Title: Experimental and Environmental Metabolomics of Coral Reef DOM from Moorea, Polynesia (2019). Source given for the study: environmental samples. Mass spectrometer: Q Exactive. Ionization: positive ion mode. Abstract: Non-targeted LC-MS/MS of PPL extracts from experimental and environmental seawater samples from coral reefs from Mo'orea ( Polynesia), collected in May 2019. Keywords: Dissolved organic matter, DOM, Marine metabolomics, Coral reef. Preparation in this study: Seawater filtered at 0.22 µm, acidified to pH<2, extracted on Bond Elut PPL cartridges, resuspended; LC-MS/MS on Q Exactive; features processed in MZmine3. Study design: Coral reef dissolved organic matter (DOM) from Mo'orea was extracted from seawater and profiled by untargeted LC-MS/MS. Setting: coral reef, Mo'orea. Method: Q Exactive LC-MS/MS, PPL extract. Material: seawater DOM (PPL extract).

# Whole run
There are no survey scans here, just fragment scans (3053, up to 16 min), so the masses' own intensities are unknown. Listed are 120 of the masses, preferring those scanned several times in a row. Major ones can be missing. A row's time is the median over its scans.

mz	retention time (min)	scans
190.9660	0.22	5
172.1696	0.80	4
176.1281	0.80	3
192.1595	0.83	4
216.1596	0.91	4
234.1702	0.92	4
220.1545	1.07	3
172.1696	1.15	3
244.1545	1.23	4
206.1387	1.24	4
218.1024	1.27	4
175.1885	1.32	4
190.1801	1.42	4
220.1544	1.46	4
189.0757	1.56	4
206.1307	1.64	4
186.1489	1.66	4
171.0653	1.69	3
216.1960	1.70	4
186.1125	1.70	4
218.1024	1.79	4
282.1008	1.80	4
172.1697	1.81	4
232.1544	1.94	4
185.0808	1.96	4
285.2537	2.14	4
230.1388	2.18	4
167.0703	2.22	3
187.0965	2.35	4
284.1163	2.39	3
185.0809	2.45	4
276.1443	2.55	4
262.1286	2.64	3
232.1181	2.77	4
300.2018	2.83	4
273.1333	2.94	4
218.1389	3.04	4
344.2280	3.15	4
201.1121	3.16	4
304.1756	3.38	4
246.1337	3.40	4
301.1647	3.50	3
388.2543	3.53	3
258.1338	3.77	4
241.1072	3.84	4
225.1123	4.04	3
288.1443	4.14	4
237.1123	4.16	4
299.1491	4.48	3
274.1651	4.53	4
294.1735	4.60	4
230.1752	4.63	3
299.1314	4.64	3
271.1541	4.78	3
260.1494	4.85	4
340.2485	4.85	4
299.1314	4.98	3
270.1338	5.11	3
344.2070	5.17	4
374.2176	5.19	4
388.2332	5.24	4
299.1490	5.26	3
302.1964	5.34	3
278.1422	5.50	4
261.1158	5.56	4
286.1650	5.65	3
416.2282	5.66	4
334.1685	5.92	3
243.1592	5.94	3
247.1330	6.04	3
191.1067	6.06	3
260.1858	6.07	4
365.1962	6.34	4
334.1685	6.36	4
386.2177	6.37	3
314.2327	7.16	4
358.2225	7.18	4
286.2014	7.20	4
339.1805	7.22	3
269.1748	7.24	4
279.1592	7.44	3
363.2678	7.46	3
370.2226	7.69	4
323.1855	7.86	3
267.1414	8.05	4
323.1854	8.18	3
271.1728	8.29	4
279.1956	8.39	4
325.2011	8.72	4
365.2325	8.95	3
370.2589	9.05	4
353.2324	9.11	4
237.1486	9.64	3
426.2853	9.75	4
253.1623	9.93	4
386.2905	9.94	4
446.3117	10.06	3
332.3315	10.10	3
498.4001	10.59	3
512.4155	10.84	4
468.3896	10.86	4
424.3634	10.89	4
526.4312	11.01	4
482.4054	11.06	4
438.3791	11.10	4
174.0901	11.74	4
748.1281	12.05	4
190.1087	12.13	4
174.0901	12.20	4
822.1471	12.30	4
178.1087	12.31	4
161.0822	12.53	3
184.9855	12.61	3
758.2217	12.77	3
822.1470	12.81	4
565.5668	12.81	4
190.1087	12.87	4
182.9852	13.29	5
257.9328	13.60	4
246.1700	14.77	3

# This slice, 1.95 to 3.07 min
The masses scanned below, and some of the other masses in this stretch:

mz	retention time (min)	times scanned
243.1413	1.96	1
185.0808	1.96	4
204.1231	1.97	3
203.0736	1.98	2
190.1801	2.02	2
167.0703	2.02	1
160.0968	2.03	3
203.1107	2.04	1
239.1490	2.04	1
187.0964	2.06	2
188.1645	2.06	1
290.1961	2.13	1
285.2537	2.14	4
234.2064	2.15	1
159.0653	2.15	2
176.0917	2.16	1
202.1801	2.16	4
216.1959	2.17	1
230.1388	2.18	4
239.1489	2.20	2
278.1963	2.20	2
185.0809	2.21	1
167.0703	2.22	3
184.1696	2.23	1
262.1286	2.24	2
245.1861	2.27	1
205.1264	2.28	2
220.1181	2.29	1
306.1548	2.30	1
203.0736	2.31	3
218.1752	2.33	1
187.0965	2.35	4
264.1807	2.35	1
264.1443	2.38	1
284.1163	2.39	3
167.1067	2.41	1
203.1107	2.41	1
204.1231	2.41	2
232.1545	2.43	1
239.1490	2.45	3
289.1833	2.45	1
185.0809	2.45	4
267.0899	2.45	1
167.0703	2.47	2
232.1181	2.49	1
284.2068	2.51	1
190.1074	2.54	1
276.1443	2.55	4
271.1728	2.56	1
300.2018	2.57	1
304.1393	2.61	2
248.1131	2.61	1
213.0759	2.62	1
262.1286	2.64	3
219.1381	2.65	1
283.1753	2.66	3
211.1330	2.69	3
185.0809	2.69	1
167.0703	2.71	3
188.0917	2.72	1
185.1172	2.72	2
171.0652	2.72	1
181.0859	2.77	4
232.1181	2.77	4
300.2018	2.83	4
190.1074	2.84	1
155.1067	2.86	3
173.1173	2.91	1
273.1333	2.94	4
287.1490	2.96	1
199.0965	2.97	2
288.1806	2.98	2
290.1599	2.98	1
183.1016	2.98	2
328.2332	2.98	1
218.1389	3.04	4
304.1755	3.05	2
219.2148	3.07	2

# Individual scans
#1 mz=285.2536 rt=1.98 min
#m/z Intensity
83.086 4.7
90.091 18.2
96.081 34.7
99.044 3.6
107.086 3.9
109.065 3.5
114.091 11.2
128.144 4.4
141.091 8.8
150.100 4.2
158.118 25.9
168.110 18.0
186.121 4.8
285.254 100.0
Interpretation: Tentative composition C16H33N2O2+. Estimated probability 0.53.
Peak assignments:
- m/z 83.086 C6H11+
- m/z 90.091 C4H12NO+
- m/z 96.081 C6H10N+
- m/z 99.044 C5H7O2+
- m/z 107.086 C8H11+
- m/z 109.065 C7H9O+
- m/z 114.091 C6H12NO+
- m/z 128.144 C8H18N+
- m/z 141.091 C8H13O2+
- m/z 158.118 C8H16NO2+
- m/z 285.254 C16H33N2O2+ precursor

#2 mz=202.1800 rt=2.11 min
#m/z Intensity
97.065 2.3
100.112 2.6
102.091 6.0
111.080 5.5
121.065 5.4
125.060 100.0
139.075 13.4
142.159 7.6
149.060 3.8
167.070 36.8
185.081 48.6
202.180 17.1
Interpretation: The ion is C11H24NO2+. A better scan would help confirm this. Some main peaks are unassigned, so the spectrum may be mixed.

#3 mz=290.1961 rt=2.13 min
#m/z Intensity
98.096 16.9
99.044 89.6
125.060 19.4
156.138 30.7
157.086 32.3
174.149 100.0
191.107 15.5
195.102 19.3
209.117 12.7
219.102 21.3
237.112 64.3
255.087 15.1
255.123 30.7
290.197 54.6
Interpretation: The ion is C14H28NO5+. A better scan would help confirm this. Estimated probability 0.95.
Peak assignments:
- m/z 98.096 C6H12N+
- m/z 99.044 C5H7O2+
- m/z 125.060 C7H9O2+
- m/z 156.138 C9H18NO+
- m/z 157.086 C8H13O3+
- m/z 174.149 C9H20NO2+
- m/z 191.107 C12H15O2+
- m/z 195.102 C11H15O3+
- m/z 209.117 C12H17O3+
- m/z 290.197 C14H28NO5+ precursor

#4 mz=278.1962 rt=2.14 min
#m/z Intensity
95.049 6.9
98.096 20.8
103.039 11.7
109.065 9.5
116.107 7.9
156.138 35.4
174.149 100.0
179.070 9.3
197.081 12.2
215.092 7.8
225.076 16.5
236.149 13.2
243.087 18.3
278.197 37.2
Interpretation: Likely formula C13H27NO5 ([M+H]+, ion C13H28NO5+). Estimated probability 0.85.
Peak assignments:
- m/z 95.049 C6H7O+
- m/z 98.096 C6H12N+
- m/z 103.039 C4H7O3+
- m/z 109.065 C7H9O+
- m/z 116.107 C6H14NO+
- m/z 156.138 C9H18NO+
- m/z 174.149 C9H20NO2+
- m/z 236.149 C10H22NO5+
- m/z 278.197 C13H28NO5+ precursor

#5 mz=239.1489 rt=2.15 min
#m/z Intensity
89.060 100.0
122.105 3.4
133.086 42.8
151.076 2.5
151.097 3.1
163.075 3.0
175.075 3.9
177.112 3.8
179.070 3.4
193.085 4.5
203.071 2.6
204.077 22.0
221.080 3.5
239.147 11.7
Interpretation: Likely pentaethylene glycol, OCCOCCOCCOCCOCCO (C10H22O6, [M+H]+). Estimated probability 0.85. Likely class: Organooxygen compounds.
Peak assignments:
- m/z 89.060 C4H9O2+ (*CCOCCO)
- m/z 239.147 C10H23O6+ precursor
Possible structures for C10H22O6 [M+H]+ (probability):
- pentaethylene glycol, OCCOCCOCCOCCOCCO, p=85%
- none of these, p=15%

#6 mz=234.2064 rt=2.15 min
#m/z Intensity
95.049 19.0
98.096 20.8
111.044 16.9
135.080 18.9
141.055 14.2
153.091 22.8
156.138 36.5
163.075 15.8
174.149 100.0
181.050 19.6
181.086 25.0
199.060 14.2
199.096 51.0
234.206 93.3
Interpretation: Likely formula C12H27NO3 ([M+H]+, ion C12H28NO3+).

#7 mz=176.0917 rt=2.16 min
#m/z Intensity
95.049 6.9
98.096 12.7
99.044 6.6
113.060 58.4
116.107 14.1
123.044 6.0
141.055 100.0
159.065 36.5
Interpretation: Likely formula C7H10O4 ([M+NH4]+, ion C7H14NO4+). Estimated probability 0.95.
Peak assignments:
- m/z 95.049 C6H7O+
- m/z 99.044 C5H7O2+
- m/z 113.060 C6H9O2+
- m/z 123.044 C7H7O2+
- m/z 141.055 C7H9O3+
- m/z 159.065 C7H11O4+

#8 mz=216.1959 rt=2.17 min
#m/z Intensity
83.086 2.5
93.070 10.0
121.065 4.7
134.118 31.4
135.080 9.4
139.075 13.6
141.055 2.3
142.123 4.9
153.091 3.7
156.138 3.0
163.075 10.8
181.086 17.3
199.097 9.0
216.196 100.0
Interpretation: Likely formula C12H25NO2 ([M+H]+, ion C12H26NO2+).

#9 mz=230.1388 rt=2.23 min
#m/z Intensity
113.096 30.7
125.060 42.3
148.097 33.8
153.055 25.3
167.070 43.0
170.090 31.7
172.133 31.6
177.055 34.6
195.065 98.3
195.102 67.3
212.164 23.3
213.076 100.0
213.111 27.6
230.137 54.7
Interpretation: The ion is C11H20NO4+. Estimated probability 0.95.
Peak assignments:
- m/z 113.096 C7H13O+
- m/z 125.060 C7H9O2+
- m/z 153.055 C8H9O3+
- m/z 167.070 C9H11O3+
- m/z 172.133 C9H18NO2+
- m/z 195.102 C11H15O3+
- m/z 230.137 C11H20NO4+ precursor

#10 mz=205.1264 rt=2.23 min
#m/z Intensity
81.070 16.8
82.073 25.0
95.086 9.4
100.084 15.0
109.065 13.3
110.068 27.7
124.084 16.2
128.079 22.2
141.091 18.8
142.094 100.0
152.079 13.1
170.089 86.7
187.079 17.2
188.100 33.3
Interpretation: The ion is C9H18NO4+. What was isolated is the M+1 isotope of that ion.

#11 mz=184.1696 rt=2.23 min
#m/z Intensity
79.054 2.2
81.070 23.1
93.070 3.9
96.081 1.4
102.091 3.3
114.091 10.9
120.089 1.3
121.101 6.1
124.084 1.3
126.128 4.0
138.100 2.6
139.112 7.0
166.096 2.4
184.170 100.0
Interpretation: Likely formula C11H21NO ([M+H]+, ion C11H22NO+). Estimated probability 0.80.
Peak assignments:
- m/z 79.054 C6H7+
- m/z 81.070 C6H9+
- m/z 93.070 C7H9+
- m/z 96.081 C6H10N+
- m/z 102.091 C5H12NO+
- m/z 114.091 C6H12NO+
- m/z 126.128 C8H16N+
- m/z 139.112 C9H15O+
- m/z 184.170 C11H22NO+ precursor

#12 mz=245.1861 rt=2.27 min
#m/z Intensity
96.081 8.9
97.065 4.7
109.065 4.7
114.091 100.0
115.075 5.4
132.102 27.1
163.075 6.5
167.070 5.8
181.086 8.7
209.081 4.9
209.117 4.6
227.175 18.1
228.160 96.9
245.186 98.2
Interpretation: Likely N-(6-aminohexanoyl)-6-aminohexanoic acid, NCCCCCC(=O)NCCCCCC(=O)O (C12H24N2O3, [M+H]+). Estimated probability 0.72.
Peak assignments:
- m/z 96.081 C6H10N+
- m/z 97.065 C6H9O+
- m/z 109.065 C7H9O+
- m/z 114.091 C6H12NO+ (*C(=O)CCCCCN)
- m/z 115.075 C6H11O2+ (*CCCCCC(=O)O)
- m/z 132.102 C6H14NO2+ (*NCCCCCC(=O)O)
- m/z 227.175 C12H23N2O2+
- m/z 228.160 C12H22NO3+
- m/z 245.186 C12H25N2O3+ precursor
Possible structures for C12H24N2O3 [M+H]+ (probability):
- N-(6-aminohexanoyl)-6-aminohexanoic acid, NCCCCCC(=O)NCCCCCC(=O)O, p=72%
- none of these, p=28%

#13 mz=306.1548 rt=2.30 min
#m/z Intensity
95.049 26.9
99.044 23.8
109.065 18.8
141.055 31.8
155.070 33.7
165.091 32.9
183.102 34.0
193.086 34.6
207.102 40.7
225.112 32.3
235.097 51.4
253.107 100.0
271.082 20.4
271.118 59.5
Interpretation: The ion is C13H24NO7+. Estimated probability 1.00.
Peak assignments:
- m/z 95.049 C6H7O+
- m/z 99.044 C5H7O2+
- m/z 109.065 C7H9O+
- m/z 141.055 C7H9O3+
- m/z 155.070 C8H11O3+
- m/z 165.091 C10H13O2+
- m/z 183.102 C10H15O3+
- m/z 193.086 C11H13O3+
- m/z 207.102 C12H15O3+
- m/z 225.112 C12H17O4+
- m/z 235.097 C13H15O4+
- m/z 253.107 C13H17O5+
- m/z 271.118 C13H19O6+

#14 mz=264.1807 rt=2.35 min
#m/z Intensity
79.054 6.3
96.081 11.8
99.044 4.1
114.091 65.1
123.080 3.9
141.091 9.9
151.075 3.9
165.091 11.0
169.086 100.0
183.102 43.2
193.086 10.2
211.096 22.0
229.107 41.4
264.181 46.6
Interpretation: Tentative composition C12H26NO5+. Estimated probability 0.59.
Peak assignments:
- m/z 79.054 C6H7+
- m/z 96.081 C6H10N+
- m/z 99.044 C5H7O2+
- m/z 114.091 C6H12NO+
- m/z 141.091 C8H13O2+
- m/z 165.091 C10H13O2+
- m/z 169.086 C9H13O3+
- m/z 183.102 C10H15O3+
- m/z 264.181 C12H26NO5+ precursor

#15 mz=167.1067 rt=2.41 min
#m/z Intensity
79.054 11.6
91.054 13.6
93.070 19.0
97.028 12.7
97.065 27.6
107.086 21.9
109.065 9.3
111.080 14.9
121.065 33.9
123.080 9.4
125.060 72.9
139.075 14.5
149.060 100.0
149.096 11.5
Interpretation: The ion is C10H15O2+. Estimated probability 1.00.
Peak assignments:
- m/z 79.054 C6H7+
- m/z 91.054 C7H7+
- m/z 93.070 C7H9+
- m/z 97.028 C5H5O2+
- m/z 97.065 C6H9O+
- m/z 107.086 C8H11+
- m/z 109.065 C7H9O+
- m/z 111.080 C7H11O+
- m/z 121.065 C8H9O+
- m/z 125.060 C7H9O2+
- m/z 139.075 C8H11O2+

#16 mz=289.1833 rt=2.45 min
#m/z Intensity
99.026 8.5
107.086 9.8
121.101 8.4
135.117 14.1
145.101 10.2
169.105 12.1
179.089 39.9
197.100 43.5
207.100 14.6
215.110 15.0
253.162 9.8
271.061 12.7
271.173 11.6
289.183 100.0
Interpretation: Mass differences fit H2O to 271.173, 2 H2O to 253.162.

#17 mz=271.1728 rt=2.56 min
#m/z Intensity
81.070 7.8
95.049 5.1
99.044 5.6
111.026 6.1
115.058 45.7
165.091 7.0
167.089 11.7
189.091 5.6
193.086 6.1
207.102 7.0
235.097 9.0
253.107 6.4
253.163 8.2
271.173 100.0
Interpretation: Tentative composition C15H27O2S+. Estimated probability 0.55.
Peak assignments:
- m/z 81.070 C6H9+
- m/z 95.049 C6H7O+
- m/z 99.044 C5H7O2+
- m/z 111.026 C6H7S+
- m/z 115.058 C6H11S+
- m/z 165.091 C10H13O2+
- m/z 167.089 C10H15S+
- m/z 253.163 C15H25OS+
- m/z 271.173 C15H27O2S+ precursor

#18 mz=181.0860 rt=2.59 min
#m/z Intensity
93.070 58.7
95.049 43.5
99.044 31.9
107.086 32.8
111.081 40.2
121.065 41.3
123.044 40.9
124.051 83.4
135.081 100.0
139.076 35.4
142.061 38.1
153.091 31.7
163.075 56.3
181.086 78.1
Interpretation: The ion is C10H13O3+. Estimated probability 1.00.
Peak assignments:
- m/z 93.070 C7H9+
- m/z 95.049 C6H7O+
- m/z 99.044 C5H7O2+
- m/z 107.086 C8H11+
- m/z 111.081 C7H11O+
- m/z 121.065 C8H9O+
- m/z 123.044 C7H7O2+
- m/z 139.076 C8H11O2+
- m/z 153.091 C9H13O2+
- m/z 163.075 C10H11O2+
- m/z 181.086 C10H13O3+ precursor

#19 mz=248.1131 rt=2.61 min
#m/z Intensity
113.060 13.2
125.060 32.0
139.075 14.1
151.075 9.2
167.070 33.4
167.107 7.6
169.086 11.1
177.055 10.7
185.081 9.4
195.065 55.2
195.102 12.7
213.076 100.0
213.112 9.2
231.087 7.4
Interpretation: Likely formula C10H14O6 ([M+NH4]+, ion C10H18NO6+). Estimated probability 0.96.
Peak assignments:
- m/z 113.060 C6H9O2+
- m/z 125.060 C7H9O2+
- m/z 139.075 C8H11O2+
- m/z 151.075 C9H11O2+
- m/z 167.070 C9H11O3+
- m/z 169.086 C9H13O3+
- m/z 177.055 C10H9O3+
- m/z 185.081 C9H13O4+
- m/z 195.065 C10H11O4+
- m/z 213.076 C10H13O5+
- m/z 231.087 C10H15O6+

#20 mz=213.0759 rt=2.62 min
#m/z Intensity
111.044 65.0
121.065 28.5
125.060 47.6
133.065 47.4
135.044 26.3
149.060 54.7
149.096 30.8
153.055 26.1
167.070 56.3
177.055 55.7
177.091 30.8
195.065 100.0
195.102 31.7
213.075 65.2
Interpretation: Comes out with scan 19, and the two masses fit one molecule, C10H14O6, as [M+NH4]+ there and [M+H-H2O]+ here. That would make the ion C10H13O5+.
Peak assignments:
- m/z 111.044 C6H7O2+
- m/z 121.065 C8H9O+
- m/z 125.060 C7H9O2+
- m/z 133.065 C9H9O+
- m/z 135.044 C8H7O2+
- m/z 149.060 C9H9O2+
- m/z 153.055 C8H9O3+
- m/z 167.070 C9H11O3+
- m/z 177.055 C10H9O3+
- m/z 195.065 C10H11O4+
- m/z 213.075 C10H13O5+ precursor

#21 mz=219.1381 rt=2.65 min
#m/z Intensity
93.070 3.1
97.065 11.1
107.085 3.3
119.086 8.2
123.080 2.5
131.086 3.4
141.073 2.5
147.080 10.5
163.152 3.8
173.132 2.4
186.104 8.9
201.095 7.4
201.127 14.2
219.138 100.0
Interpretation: The ion is C14H19O2+. Estimated probability 1.00.
Peak assignments:
- m/z 93.070 C7H9+
- m/z 97.065 C6H9O+
- m/z 107.085 C8H11+
- m/z 119.086 C9H11+
- m/z 131.086 C10H11+
- m/z 147.080 C10H11O+
- m/z 173.132 C13H17+
- m/z 186.104 C13H14O+•
- m/z 201.127 C14H17O+
- m/z 219.138 C14H19O2+ precursor

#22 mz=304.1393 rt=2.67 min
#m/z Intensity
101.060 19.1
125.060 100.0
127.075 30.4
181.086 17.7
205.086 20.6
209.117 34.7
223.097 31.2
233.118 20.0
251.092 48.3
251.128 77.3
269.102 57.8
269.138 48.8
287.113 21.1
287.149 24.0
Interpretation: Likely formula C13H18O7 ([M+NH4]+, ion C13H22NO7+). Estimated probability 0.90.
Peak assignments:
- m/z 101.060 C5H9O2+
- m/z 125.060 C7H9O2+
- m/z 127.075 C7H11O2+
- m/z 181.086 C10H13O3+
- m/z 205.086 C12H13O3+
- m/z 209.117 C12H17O3+
- m/z 223.097 C12H15O4+
- m/z 251.092 C13H15O5+
- m/z 269.102 C13H17O6+
- m/z 287.113 C13H19O7+

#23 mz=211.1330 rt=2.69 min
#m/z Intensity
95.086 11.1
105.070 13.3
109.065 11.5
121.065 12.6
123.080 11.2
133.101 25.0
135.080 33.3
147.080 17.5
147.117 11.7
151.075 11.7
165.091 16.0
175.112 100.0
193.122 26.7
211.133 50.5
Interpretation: The ion is C12H19O3+. Estimated probability 1.00.
Peak assignments:
- m/z 95.086 C7H11+
- m/z 105.070 C8H9+
- m/z 109.065 C7H9O+
- m/z 121.065 C8H9O+
- m/z 147.080 C10H11O+
- m/z 147.117 C11H15+
- m/z 151.075 C9H11O2+
- m/z 165.091 C10H13O2+
- m/z 175.112 C12H15O+
- m/z 193.122 C12H17O2+
- m/z 211.133 C12H19O3+ precursor

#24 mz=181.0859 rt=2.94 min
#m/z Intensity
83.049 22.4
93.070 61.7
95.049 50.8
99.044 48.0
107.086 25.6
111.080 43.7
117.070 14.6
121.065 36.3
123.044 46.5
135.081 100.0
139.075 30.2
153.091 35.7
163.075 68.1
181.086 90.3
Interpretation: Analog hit: 3,4-dihydroxyphenylglycol | OCC(O)c1ccc(O)c(O)c1 | [M+H-H2O]+ | delta +28.0313 | +C2H4. (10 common, 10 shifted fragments) Ion formula C10H13O3+. The formula is firmer than the structure.
Peak assignments:
- m/z 83.049 C5H7O+
- m/z 93.070 C7H9+
- m/z 95.049 C6H7O+
- m/z 107.086 C8H11+
- m/z 111.080 C7H11O+
- m/z 121.065 C8H9O+
- m/z 123.044 C7H7O2+
- m/z 139.075 C8H11O2+
- m/z 153.091 C9H13O2+
- m/z 163.075 C10H11O2+
- m/z 181.086 C10H13O3+ precursor

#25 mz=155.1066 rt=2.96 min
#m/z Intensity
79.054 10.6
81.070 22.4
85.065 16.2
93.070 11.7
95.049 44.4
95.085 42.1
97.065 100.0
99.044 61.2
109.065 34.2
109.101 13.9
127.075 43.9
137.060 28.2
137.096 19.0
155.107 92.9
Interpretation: The ion is C9H15O2+. Possibly formed in the source. Estimated probability 1.00.
Peak assignments:
- m/z 79.054 C6H7+
- m/z 81.070 C6H9+
- m/z 85.065 C5H9O+
- m/z 93.070 C7H9+
- m/z 95.049 C6H7O+
- m/z 95.085 C7H11+
- m/z 97.065 C6H9O+
- m/z 99.044 C5H7O2+
- m/z 109.065 C7H9O+
- m/z 109.101 C8H13+
- m/z 127.075 C7H11O2+
- m/z 137.096 C9H13O+
- m/z 155.107 C9H15O2+ precursor

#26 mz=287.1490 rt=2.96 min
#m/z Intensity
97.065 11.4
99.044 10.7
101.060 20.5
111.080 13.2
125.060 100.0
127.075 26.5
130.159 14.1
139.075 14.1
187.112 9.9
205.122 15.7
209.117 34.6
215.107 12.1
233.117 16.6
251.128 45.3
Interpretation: The ion is C14H23O6+. Estimated probability 1.00.
Peak assignments:
- m/z 97.065 C6H9O+
- m/z 99.044 C5H7O2+
- m/z 101.060 C5H9O2+
- m/z 111.080 C7H11O+
- m/z 125.060 C7H9O2+
- m/z 127.075 C7H11O2+
- m/z 139.075 C8H11O2+
- m/z 187.112 C13H15O+
- m/z 205.122 C13H17O2+
- m/z 209.117 C12H17O3+
- m/z 215.107 C14H15O2+
- m/z 233.117 C14H17O3+
- m/z 251.128 C14H19O4+

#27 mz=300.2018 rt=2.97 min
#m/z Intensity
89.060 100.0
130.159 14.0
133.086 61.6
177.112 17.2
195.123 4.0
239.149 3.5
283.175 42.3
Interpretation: Hexaethylene glycol, OCCOCCOCCOCCOCCOCCO; C12H26O7, [M+NH4]+. No standard was run. Estimated probability 0.94. Likely class: Organooxygen compounds.
Peak assignments:
- m/z 89.060 C4H9O2+ (*CCOCCO)
- m/z 195.123 C8H19O5+ (*OCCOCCOCCOCCO)
- m/z 283.175 C12H27O7+
Possible structures for C12H26O7 [M+NH4]+ (probability):
- Hexaethylene glycol, OCCOCCOCCOCCOCCOCCO, p=94%
- none of these, p=6%

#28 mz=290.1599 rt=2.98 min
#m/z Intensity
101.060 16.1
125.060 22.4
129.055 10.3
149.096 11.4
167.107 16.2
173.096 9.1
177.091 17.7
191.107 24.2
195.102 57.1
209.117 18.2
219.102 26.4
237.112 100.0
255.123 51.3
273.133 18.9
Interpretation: Likely formula C13H20O6 ([M+NH4]+, ion C13H24NO6+). Estimated probability 0.99.
Peak assignments:
- m/z 101.060 C5H9O2+
- m/z 125.060 C7H9O2+
- m/z 129.055 C6H9O3+
- m/z 167.107 C10H15O2+
- m/z 173.096 C12H13O+
- m/z 177.091 C11H13O2+
- m/z 191.107 C12H15O2+
- m/z 195.102 C11H15O3+
- m/z 209.117 C12H17O3+
- m/z 219.102 C13H15O3+
- m/z 237.112 C13H17O4+
- m/z 255.123 C13H19O5+
- m/z 273.133 C13H21O6+

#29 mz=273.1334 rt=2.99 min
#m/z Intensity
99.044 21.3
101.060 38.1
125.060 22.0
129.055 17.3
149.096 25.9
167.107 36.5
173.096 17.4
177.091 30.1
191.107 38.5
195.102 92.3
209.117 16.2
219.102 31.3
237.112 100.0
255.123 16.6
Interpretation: The ion is C13H21O6+. Estimated probability 1.00.
Peak assignments:
- m/z 99.044 C5H7O2+
- m/z 101.060 C5H9O2+
- m/z 125.060 C7H9O2+
- m/z 129.055 C6H9O3+
- m/z 167.107 C10H15O2+
- m/z 173.096 C12H13O+
- m/z 177.091 C11H13O2+
- m/z 191.107 C12H15O2+
- m/z 195.102 C11H15O3+
- m/z 209.117 C12H17O3+
- m/z 219.102 C13H15O3+
- m/z 237.112 C13H17O4+
- m/z 255.123 C13H19O5+

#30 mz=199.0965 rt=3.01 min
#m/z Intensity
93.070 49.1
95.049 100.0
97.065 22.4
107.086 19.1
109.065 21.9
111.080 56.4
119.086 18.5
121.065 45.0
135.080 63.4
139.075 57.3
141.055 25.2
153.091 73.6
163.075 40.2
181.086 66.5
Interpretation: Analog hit: 7,8-dihydroxy-3,5,7-trimethyl-8,8a-dihydro-1H-isochromen-6(7H)-one | CC1=CC2=C(C)C(=O)C(C)(O)C(O)C2CO1 | [M+H]+ | delta -26.0157 | -C2H2. 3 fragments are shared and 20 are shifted. Ion C10H15O4+, neutral C10H14O4. The link is tentative.
Peak assignments:
- m/z 93.070 C7H9+
- m/z 95.049 C6H7O+
- m/z 97.065 C6H9O+
- m/z 107.086 C8H11+
- m/z 109.065 C7H9O+
- m/z 111.080 C7H11O+
- m/z 119.086 C9H11+
- m/z 121.065 C8H9O+
- m/z 139.075 C8H11O2+
- m/z 153.091 C9H13O2+
- m/z 163.075 C10H11O2+
- m/z 181.086 C10H13O3+

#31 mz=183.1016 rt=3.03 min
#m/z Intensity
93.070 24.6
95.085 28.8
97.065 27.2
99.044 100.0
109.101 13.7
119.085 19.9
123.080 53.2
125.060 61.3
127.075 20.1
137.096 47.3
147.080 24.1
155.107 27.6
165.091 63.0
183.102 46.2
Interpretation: The ion is C10H15O3+. Estimated probability 1.00.
Peak assignments:
- m/z 93.070 C7H9+
- m/z 95.085 C7H11+
- m/z 97.065 C6H9O+
- m/z 99.044 C5H7O2+
- m/z 109.101 C8H13+
- m/z 119.085 C9H11+
- m/z 125.060 C7H9O2+
- m/z 127.075 C7H11O2+
- m/z 137.096 C9H13O+
- m/z 147.080 C10H11O+
- m/z 155.107 C9H15O2+
- m/z 165.091 C10H13O2+
- m/z 183.102 C10H15O3+ precursor

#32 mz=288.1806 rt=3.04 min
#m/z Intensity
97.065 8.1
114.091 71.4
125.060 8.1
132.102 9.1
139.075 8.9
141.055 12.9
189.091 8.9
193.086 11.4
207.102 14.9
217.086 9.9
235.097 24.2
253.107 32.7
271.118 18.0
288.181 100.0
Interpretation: Likely formula C14H25NO5 ([M+H]+, ion C14H26NO5+). Estimated probability 0.84.
Peak assignments:
- m/z 97.065 C6H9O+
- m/z 114.091 C6H12NO+
- m/z 125.060 C7H9O2+
- m/z 132.102 C6H14NO2+
- m/z 139.075 C8H11O2+
- m/z 141.055 C7H9O3+
- m/z 189.091 C12H13O2+
- m/z 193.086 C11H13O3+
- m/z 207.102 C12H15O3+
- m/z 288.181 C14H26NO5+ precursor

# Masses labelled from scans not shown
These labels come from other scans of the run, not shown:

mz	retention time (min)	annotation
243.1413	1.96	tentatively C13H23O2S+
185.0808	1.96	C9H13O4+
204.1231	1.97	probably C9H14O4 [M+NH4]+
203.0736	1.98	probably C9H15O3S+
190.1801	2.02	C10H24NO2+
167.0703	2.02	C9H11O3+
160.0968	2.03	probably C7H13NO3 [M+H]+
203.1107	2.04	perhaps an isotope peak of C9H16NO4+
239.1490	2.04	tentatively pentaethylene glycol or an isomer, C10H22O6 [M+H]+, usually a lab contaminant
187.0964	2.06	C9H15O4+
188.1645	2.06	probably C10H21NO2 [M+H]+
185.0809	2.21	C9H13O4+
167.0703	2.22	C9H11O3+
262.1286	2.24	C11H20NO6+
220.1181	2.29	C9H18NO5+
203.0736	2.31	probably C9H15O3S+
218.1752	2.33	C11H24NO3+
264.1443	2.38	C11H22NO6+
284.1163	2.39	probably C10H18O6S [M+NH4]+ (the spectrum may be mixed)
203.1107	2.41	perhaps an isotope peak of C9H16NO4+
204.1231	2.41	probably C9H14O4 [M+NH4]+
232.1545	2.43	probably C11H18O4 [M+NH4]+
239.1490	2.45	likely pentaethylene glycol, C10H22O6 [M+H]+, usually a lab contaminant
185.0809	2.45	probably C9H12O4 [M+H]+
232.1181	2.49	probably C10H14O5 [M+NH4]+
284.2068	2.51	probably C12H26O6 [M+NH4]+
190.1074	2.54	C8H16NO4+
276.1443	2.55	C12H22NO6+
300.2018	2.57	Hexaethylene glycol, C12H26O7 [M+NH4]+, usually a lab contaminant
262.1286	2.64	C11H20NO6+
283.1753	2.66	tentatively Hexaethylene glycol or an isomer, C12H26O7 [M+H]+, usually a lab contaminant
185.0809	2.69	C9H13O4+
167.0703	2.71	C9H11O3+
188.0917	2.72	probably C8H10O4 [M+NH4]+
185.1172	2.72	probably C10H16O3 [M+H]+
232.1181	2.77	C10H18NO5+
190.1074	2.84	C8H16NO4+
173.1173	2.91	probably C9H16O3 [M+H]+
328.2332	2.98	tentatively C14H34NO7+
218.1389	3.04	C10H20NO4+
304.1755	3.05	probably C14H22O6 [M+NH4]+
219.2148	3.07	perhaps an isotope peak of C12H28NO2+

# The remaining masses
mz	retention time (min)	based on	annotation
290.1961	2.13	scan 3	probably C14H28NO5+
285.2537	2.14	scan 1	tentatively C16H33N2O2+
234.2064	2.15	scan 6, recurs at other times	probably C12H27NO3 [M+H]+ (perhaps background, or a peak's tail)
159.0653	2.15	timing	probably [M+H]+ of the molecule that gives 176.0917 (C7H10O4)
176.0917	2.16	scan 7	probably C7H10O4 [M+NH4]+
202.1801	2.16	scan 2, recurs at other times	probably C11H24NO2+ (the spectrum may be mixed) (perhaps background, or a peak's tail)
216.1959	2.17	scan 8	probably C12H25NO2 [M+H]+
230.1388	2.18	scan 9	C11H20NO4+
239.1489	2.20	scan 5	likely pentaethylene glycol, C10H22O6 [M+H]+, usually a lab contaminant
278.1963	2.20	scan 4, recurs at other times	probably C13H27NO5 [M+H]+ (perhaps background, or a peak's tail)
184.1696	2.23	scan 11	probably C11H21NO [M+H]+
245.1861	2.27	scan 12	likely N-(6-aminohexanoyl)-6-aminohexanoic acid, C12H24N2O3 [M+H]+, usually a lab contaminant
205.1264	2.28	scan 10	perhaps an isotope peak of C9H18NO4+
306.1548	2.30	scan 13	C13H24NO7+
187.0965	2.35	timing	probably [M+H]+ of the molecule that gives 204.1231 (C9H14O4)
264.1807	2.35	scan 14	tentatively C12H26NO5+
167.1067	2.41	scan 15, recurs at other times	C10H15O2+ (perhaps background, or a peak's tail)
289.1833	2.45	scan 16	unlabelled
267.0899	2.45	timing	probably [M+H]+ of the molecule that gives 284.1163 (C10H18O6S)
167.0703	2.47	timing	probably [M+H-H2O]+ of the molecule that gives 185.0809 (C9H12O4)
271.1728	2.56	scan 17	tentatively C15H27O2S+
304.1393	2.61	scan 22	probably C13H18O7 [M+NH4]+
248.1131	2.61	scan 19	probably C10H14O6 [M+NH4]+
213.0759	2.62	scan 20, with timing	probably [M+H-H2O]+ of the molecule that gives 248.1131 (C10H14O6)
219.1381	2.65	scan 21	C14H19O2+
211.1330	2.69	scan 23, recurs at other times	C12H19O3+ (perhaps background, or a peak's tail)
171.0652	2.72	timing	probably [M+H]+ of the molecule that gives 188.0917 (C8H10O4)
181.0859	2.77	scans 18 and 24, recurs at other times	C10H13O3+ (perhaps background, or a peak's tail)
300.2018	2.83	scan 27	Hexaethylene glycol, C12H26O7 [M+NH4]+, usually a lab contaminant
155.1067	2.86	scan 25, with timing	probably [M+H-H2O]+ of the molecule that gives 173.1173 (C9H16O3)
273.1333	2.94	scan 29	C13H21O6+
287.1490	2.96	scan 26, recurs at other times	C14H23O6+ (perhaps background, or a peak's tail)
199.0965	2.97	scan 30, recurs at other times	probably C10H14O4 [M+H]+ (perhaps background, or a peak's tail)
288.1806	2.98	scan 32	probably C14H25NO5 [M+H]+
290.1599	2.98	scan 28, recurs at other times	probably C13H20O6 [M+NH4]+ (perhaps background, or a peak's tail)
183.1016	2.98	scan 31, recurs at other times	C10H15O3+ (perhaps background, or a peak's tail)

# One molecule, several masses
- At 2.16 min, 2 masses probably come from one molecule, C7H10O4: 176.0917 [M+NH4]+ and 159.0653 [M+H]+.
- At 2.39 min, 2 masses probably come from one molecule, C10H18O6S: 284.1163 [M+NH4]+ and 267.0899 [M+H]+.
- At 2.41 min, 2 masses probably come from one molecule, C9H14O4: 204.1231 [M+NH4]+ and 187.0965 [M+H]+.
- At 2.45 min, 2 masses probably come from one molecule, C9H12O4: 185.0809 [M+H]+ and 167.0703 [M+H-H2O]+.
- At 2.61 min, 2 masses probably come from one molecule, C10H14O6: 248.1131 [M+NH4]+ and 213.0759 [M+H-H2O]+.
- At 2.72 min, 2 masses probably come from one molecule, C8H10O4: 188.0917 [M+NH4]+ and 171.0652 [M+H]+.
- At 2.91 min, 2 masses probably come from one molecule, C9H16O3: 173.1173 [M+H]+ and 155.1067 [M+H-H2O]+.